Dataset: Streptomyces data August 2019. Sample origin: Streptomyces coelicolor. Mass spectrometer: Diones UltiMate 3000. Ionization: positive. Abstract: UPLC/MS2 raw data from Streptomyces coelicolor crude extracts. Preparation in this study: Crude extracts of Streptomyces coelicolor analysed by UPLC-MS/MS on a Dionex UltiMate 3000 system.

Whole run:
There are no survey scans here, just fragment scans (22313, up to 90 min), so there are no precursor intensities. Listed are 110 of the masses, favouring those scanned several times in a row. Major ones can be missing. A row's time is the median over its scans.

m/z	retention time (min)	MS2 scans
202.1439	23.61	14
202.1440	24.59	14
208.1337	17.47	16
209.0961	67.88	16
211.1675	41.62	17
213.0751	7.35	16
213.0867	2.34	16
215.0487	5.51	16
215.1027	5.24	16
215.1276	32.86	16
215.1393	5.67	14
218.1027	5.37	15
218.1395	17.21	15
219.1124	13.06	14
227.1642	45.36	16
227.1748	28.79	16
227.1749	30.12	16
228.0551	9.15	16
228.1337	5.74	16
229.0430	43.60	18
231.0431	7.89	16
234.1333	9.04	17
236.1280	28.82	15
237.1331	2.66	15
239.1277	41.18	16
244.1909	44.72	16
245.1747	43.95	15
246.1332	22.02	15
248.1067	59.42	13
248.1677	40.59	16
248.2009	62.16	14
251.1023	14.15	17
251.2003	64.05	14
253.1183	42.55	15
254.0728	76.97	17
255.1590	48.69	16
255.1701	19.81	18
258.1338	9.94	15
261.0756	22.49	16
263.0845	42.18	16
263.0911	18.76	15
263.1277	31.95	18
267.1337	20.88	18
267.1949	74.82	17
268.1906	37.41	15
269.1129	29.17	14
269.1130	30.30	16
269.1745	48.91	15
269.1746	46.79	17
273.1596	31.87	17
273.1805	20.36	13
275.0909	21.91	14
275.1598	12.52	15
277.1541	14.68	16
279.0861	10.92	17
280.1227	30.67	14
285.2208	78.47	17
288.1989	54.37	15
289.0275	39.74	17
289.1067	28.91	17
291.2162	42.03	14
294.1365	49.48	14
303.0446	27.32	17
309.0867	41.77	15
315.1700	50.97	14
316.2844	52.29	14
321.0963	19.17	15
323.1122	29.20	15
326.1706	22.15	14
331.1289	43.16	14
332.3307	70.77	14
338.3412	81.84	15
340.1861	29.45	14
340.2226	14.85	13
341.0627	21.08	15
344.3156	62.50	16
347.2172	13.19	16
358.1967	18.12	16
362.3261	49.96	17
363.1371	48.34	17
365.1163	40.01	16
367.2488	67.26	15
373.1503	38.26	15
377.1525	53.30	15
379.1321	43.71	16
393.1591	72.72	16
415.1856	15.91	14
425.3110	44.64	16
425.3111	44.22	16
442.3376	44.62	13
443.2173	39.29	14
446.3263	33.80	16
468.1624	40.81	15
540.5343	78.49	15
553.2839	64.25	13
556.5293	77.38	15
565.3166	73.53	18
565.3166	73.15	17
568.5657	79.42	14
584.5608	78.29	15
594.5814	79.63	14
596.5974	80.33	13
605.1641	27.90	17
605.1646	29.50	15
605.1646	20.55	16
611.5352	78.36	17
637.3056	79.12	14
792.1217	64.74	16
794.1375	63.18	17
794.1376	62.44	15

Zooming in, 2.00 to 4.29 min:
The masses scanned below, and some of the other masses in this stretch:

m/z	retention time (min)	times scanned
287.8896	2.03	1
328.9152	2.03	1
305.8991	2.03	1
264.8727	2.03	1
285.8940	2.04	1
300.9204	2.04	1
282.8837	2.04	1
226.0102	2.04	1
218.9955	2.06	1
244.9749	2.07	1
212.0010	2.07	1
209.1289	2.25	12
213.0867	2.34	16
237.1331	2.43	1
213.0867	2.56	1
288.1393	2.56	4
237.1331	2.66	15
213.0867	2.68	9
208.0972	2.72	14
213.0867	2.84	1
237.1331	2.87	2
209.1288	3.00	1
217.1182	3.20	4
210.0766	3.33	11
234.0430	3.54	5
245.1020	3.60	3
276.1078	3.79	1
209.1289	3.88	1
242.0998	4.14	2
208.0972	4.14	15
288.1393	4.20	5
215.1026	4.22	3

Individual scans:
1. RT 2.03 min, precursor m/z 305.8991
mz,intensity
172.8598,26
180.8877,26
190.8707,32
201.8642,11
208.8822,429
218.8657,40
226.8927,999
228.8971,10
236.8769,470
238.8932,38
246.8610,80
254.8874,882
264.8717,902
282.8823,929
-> Likely inorganic or metal-containing ion.

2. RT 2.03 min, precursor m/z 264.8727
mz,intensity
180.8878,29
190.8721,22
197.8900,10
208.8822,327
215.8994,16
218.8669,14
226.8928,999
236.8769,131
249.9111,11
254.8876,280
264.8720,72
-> Likely inorganic or metal-containing ion.

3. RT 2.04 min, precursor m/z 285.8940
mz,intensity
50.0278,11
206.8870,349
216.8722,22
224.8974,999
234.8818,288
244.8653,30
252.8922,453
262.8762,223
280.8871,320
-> Likely inorganic or metal-containing ion.

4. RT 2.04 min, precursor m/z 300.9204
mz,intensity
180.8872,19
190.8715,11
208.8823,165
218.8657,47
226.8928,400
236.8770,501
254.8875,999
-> Likely inorganic or metal-containing ion.

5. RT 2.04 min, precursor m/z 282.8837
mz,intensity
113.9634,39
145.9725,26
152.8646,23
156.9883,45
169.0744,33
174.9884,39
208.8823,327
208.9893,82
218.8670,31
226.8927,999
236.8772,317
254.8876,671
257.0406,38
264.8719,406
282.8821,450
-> Likely inorganic or metal-containing ion.

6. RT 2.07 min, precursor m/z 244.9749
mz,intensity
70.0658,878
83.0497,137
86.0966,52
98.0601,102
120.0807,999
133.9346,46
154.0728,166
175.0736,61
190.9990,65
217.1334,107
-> Formula: undetermined. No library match.

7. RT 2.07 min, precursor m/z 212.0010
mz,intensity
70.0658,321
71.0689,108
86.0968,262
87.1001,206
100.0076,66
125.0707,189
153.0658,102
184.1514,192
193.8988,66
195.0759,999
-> Formula: undetermined. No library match.

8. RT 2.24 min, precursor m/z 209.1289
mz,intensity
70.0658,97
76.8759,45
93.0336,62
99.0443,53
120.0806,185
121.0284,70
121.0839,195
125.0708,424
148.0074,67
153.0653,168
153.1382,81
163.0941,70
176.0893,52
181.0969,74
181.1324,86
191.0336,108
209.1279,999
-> Composition C11H17N2O2+; not identified further. Likely class: Carboxylic acids and derivatives.
Annotated peaks: 70.0658 C4H8N+; 93.0336 C6H5O+; 99.0443 C5H7O2+; 120.0806 C8H10N+ (C3H7NO2 lost); 121.0284 C7H5O2+ (C4H12N2 lost); 125.0708 C6H9N2O+ (C5H8O lost); 153.0653 C7H9N2O2+ (C4H8 lost); 153.1382 C9H17N2+ (C2O2 lost); 181.0969 C9H13N2O2+ (C2H4 lost); 181.1324 C10H17N2O+ (CO lost); 209.1279 C11H17N2O2+ precursor

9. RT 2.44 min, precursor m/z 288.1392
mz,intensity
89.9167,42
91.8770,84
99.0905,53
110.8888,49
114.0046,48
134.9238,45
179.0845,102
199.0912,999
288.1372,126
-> Composition C17H19FNO2+; not identified further. Likely class: Benzene and substituted derivatives. This scan alone may not settle the call.
Annotated peaks: 179.0845 C14H11+; 199.0912 C14H12F+ (C3H7NO2 lost); 288.1372 C17H19FNO2+ precursor

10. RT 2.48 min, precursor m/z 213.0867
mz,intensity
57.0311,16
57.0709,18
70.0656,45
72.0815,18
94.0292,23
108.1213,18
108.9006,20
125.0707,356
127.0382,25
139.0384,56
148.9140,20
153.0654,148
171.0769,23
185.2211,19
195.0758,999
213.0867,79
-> [M+H]+ of C9H12N2O4; a weak lead is O=C(O)CC1NC(=O)C2CCCN2C1=O or something close to it. Likely class: Carboxylic acids and derivatives.
Annotated peaks: 70.0656 C4H8N+; 125.0707 C6H9N2O+ (C3H4O3 lost); 139.0384 C7H7O3+ (C2H6N2O lost); 153.0654 C7H9N2O2+ (C2H4O2 lost); 195.0758 C9H11N2O3+ (H2O lost); 213.0867 C9H13N2O4+ precursor

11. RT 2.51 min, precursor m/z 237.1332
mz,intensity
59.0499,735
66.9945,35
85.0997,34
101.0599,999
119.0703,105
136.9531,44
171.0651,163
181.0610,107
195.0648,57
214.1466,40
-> Composition C10H21O6+; not identified further.
Annotated peaks: 59.0499 C3H7O+; 101.0599 C5H9O2+; 119.0703 C5H11O3+; 171.0651 C8H11O4+

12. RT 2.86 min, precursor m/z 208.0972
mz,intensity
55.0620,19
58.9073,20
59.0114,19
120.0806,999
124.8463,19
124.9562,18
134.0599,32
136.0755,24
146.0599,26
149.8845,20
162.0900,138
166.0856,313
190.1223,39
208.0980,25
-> [M+H]+ of C11H13NO3; probably N-acetylphenylalanine, CC(=O)NC(Cc1ccccc1)C(=O)O or a near isomer. Likely class: Carboxylic acids and derivatives.
Annotated peaks: 120.0806 C8H10N+ (C3H4O3 lost); 162.0900 C10H12NO+ (CH2O2 lost); 166.0856 C9H12NO2+ (C2H2O lost); 208.0980 C11H14NO3+ precursor
Chance of each structure for C11H13NO3 [M+H]+: N-acetylphenylalanine, CC(=O)NC(Cc1ccccc1)C(=O)O: 46%; something else: 54%

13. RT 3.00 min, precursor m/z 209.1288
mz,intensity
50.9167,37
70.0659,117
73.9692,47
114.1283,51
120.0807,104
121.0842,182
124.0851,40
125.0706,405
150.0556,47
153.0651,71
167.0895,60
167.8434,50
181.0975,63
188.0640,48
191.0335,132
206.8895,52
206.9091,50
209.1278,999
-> Composition C11H17N2O2+; not identified further. This scan alone may not settle the call.
Annotated peaks: 70.0659 C4H8N+; 120.0807 C8H10N+ (C3H7NO2 lost); 125.0706 C6H9N2O+ (C5H8O lost); 150.0556 C8H8NO2+ (C3H9N lost); 153.0651 C7H9N2O2+ (C4H8 lost); 181.0975 C9H13N2O2+ (C2H4 lost); 209.1278 C11H17N2O2+ precursor

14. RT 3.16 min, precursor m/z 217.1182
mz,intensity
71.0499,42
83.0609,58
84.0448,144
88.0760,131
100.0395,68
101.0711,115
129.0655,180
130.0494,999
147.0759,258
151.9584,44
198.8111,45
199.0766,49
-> [M+H]+ of C9H16N2O4; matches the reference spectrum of CCCC(=O)NC(CCC(N)=O)C(=O)O.
Annotated peaks: 71.0499 C4H7O+ (*C(=O)CCC); 83.0609 C4H7N2+; 84.0448 C4H6NO+; 88.0760 C4H10NO+ (*NC(=O)CCC); 101.0711 C4H9N2O+; 129.0655 C5H9N2O2+ (C4H8O2 lost); 130.0494 C5H8NO3+ (*C(CCC(N)=O)C(=O)O); 147.0759 C5H11N2O3+ (*NC(CCC(N)=O)C(=O)O)

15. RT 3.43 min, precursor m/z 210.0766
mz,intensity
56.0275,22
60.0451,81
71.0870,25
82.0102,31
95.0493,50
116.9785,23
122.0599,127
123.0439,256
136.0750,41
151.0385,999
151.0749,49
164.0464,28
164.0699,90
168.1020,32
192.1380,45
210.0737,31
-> [M+H]+ of C10H11NO4; best candidate, uncertain: 2-acetamido-2-(4-hydroxyphenyl)acetic acid, CC(=O)NC(C(=O)O)c1ccc(O)cc1. Likely class: Carboxylic acids and derivatives.
Annotated peaks: 60.0451 C2H6NO+; 95.0493 C6H7O+; 122.0599 C7H8NO+ (C3H4O3 lost); 123.0439 C7H7O2+ (C3H5NO2 lost); 136.0750 C8H10NO+ (C2H2O3 lost); 151.0385 C8H7O3+ (C2H5NO lost); 151.0749 C9H11O2+ (CHNO2 lost); 164.0699 C9H10NO2+ (CH2O2 lost); 210.0737 C10H12NO4+ precursor
Chance of each structure for C10H11NO4 [M+H]+: 2-acetamido-2-(4-hydroxyphenyl)acetic acid, CC(=O)NC(C(=O)O)c1ccc(O)cc1: 68%; something else: 32%

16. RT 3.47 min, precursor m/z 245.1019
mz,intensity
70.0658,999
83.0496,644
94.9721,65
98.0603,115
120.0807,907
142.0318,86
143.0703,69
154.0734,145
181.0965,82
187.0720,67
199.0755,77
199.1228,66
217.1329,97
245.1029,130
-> Precursor loses C6H10O5 to 83.0496. By mass alone: 143.0703 C7H11O3+, 120.0807 C8H10N+, 98.0603 C5H8NO+, 83.0496 C5H7O+, 70.0658 C4H8N+. Possible markers: 120.0807 (phenylalanine immonium), 70.0658 (proline immonium). Formula: undetermined. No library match.

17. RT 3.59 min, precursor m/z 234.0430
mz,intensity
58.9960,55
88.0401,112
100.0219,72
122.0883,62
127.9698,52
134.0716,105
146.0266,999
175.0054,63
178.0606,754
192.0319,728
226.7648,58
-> Ion C8H12NO5S+, likely [M+H]+ of C8H11NO5S; structure open. Likely class: Carboxylic acids and derivatives.
Annotated peaks: 88.0401 C3H6NO2+; 100.0219 C4H6NS+; 146.0266 C5H8NO2S+ (C3H4O3 lost); 175.0054 C6H7O4S+ (C2H5NO lost); 192.0319 C6H10NO4S+ (C2H2O lost)
Chance of each structure for C8H11NO5S [M+H]+: 3-acetyl-2-methyl-1,3-thiazolidine-2,4-dicarboxylic acid, CC(=O)N1C(C(=O)O)CSC1(C)C(=O)O: 40%; COC(=O)C1CSC(C(=O)O)N1C(C)=O: 5%; something else: 55%

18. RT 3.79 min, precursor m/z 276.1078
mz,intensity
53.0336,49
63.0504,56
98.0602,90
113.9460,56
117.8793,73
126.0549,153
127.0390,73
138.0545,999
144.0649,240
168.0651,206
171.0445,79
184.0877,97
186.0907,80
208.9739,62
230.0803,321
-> [M+H-H2O]+ of C11H19NO8, probably N-Acetylmuramic Acid, CC(=O)NC1C(O)OC(CO)C(O)C1OC(C)C(=O)O. Likely class: Organooxygen compounds.
Annotated peaks: 98.0602 C5H8NO+; 126.0549 C6H8NO2+; 127.0390 C6H7O3+; 138.0545 C7H8NO2+; 144.0649 C6H10NO3+; 168.0651 C8H10NO3+
Chance of each structure: N-Acetylmuramic Acid, CC(=O)NC1C(O)OC(CO)C(O)C1OC(C)C(=O)O as [M+H-H2O]+: 72%; CC(O)=NC1C2OCC(O2)C(O)C1OC(C)C(=O)O as [M+H]+: 13%; something else: 15%

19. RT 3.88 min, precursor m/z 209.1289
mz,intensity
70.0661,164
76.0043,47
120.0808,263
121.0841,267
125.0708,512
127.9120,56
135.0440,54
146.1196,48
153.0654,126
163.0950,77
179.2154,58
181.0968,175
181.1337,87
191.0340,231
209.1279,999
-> Composition C11H17N2O2+; not identified further. This scan alone may not settle the call.
Annotated peaks: 120.0808 C8H10N+ (C3H7NO2 lost); 125.0708 C6H9N2O+ (C5H8O lost); 135.0440 C8H7O2+ (C3H10N2 lost); 153.0654 C7H9N2O2+ (C4H8 lost); 181.0968 C9H13N2O2+ (C2H4 lost); 181.1337 C10H17N2O+ (CO lost); 209.1279 C11H17N2O2+ precursor

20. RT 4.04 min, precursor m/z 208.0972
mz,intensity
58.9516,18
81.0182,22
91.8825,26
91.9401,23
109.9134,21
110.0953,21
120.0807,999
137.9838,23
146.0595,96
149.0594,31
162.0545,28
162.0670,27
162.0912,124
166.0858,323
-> [M+H]+ of C11H13NO3; probably N-acetylphenylalanine, CC(=O)NC(Cc1ccccc1)C(=O)O or a near isomer. Likely class: Carboxylic acids and derivatives.
Annotated peaks: 120.0807 C8H10N+ (C3H4O3 lost); 146.0595 C9H8NO+ (C2H6O2 lost); 162.0912 C10H12NO+ (CH2O2 lost); 166.0858 C9H12NO2+ (C2H2O lost)
Chance of each structure for C11H13NO3 [M+H]+: N-acetylphenylalanine, CC(=O)NC(Cc1ccccc1)C(=O)O: 45%; something else: 55%

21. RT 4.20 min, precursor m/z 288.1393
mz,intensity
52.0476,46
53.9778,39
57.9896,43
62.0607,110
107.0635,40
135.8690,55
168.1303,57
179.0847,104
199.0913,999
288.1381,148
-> Ion C17H19FNO2+, likely [M+H]+ of C17H18FNO2; structure open.
Annotated peaks: 62.0607 C2H8NO+; 179.0847 C14H11+; 199.0913 C14H12F+ (C3H7NO2 lost); 288.1381 C17H19FNO2+ precursor

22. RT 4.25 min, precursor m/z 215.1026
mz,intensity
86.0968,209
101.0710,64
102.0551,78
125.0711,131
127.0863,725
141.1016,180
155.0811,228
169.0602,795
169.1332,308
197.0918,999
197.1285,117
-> Ion C9H15N2O4+, likely [M+H]+ of C9H14N2O4; structure open.
Annotated peaks: 86.0968 C5H12N+; 101.0710 C4H9N2O+; 102.0551 C4H8NO2+; 125.0711 C6H9N2O+ (C3H6O3 lost); 127.0863 C6H11N2O+ (C3H4O3 lost); 141.1016 C7H13N2O+ (C2H2O3 lost); 155.0811 C7H11N2O2+ (C2H4O2 lost); 169.0602 C7H9N2O3+ (C2H6O lost); 197.0918 C9H13N2O3+ (H2O lost)
Chance of each structure for C9H14N2O4 [M+H]+: Cairomycin A, CC(C)C1NC(=O)C(CC(=O)O)NC1=O: 16%; something else: 84%

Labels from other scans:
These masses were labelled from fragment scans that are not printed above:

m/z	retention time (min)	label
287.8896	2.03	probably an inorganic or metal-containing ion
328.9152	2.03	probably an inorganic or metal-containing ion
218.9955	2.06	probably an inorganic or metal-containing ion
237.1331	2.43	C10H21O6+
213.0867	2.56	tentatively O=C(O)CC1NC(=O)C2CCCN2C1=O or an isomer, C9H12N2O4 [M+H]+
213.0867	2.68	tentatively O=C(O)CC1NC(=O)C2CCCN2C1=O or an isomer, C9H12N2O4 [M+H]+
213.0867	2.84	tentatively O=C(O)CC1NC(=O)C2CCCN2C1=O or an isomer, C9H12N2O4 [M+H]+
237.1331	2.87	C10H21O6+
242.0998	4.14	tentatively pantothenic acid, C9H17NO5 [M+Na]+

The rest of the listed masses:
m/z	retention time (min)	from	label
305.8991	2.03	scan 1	probably an inorganic or metal-containing ion
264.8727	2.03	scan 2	probably an inorganic or metal-containing ion
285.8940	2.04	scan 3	probably an inorganic or metal-containing ion
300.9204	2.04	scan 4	probably an inorganic or metal-containing ion
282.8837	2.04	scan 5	probably an inorganic or metal-containing ion
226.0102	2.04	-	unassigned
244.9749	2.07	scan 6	unassigned
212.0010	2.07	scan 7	unassigned
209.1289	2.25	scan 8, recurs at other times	C11H17N2O2+ (perhaps background, or a peak's tail)
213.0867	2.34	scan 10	tentatively O=C(O)CC1NC(=O)C2CCCN2C1=O or an isomer, C9H12N2O4 [M+H]+
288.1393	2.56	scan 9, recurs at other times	probably C17H19FNO2+ (perhaps background, or a peak's tail)
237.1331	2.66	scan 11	C10H21O6+
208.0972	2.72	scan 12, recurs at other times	likely N-acetylphenylalanine or an isomer, C11H13NO3 [M+H]+ (perhaps background, or a peak's tail)
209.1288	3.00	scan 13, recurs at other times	probably C11H17N2O2+ (perhaps background, or a peak's tail)
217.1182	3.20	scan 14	putatively CCCC(=O)NC(CCC(N)=O)C(=O)O, C9H16N2O4 [M+H]+
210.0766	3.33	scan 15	tentatively 2-acetamido-2-(4-hydroxyphenyl)acetic acid, C10H11NO4 [M+H]+
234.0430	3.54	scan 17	probably C8H11NO5S [M+H]+
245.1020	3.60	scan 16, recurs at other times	unassigned (perhaps background, or a peak's tail)
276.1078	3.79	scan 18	likely N-Acetylmuramic Acid, C11H19NO8 [M+H-H2O]+
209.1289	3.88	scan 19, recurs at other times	probably C11H17N2O2+ (perhaps background, or a peak's tail)
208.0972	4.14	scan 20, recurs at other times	likely N-acetylphenylalanine or an isomer, C11H13NO3 [M+H]+ (perhaps background, or a peak's tail)
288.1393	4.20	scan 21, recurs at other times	probably C17H18FNO2 [M+H]+ (perhaps background, or a peak's tail)
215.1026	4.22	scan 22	probably C9H14N2O4 [M+H]+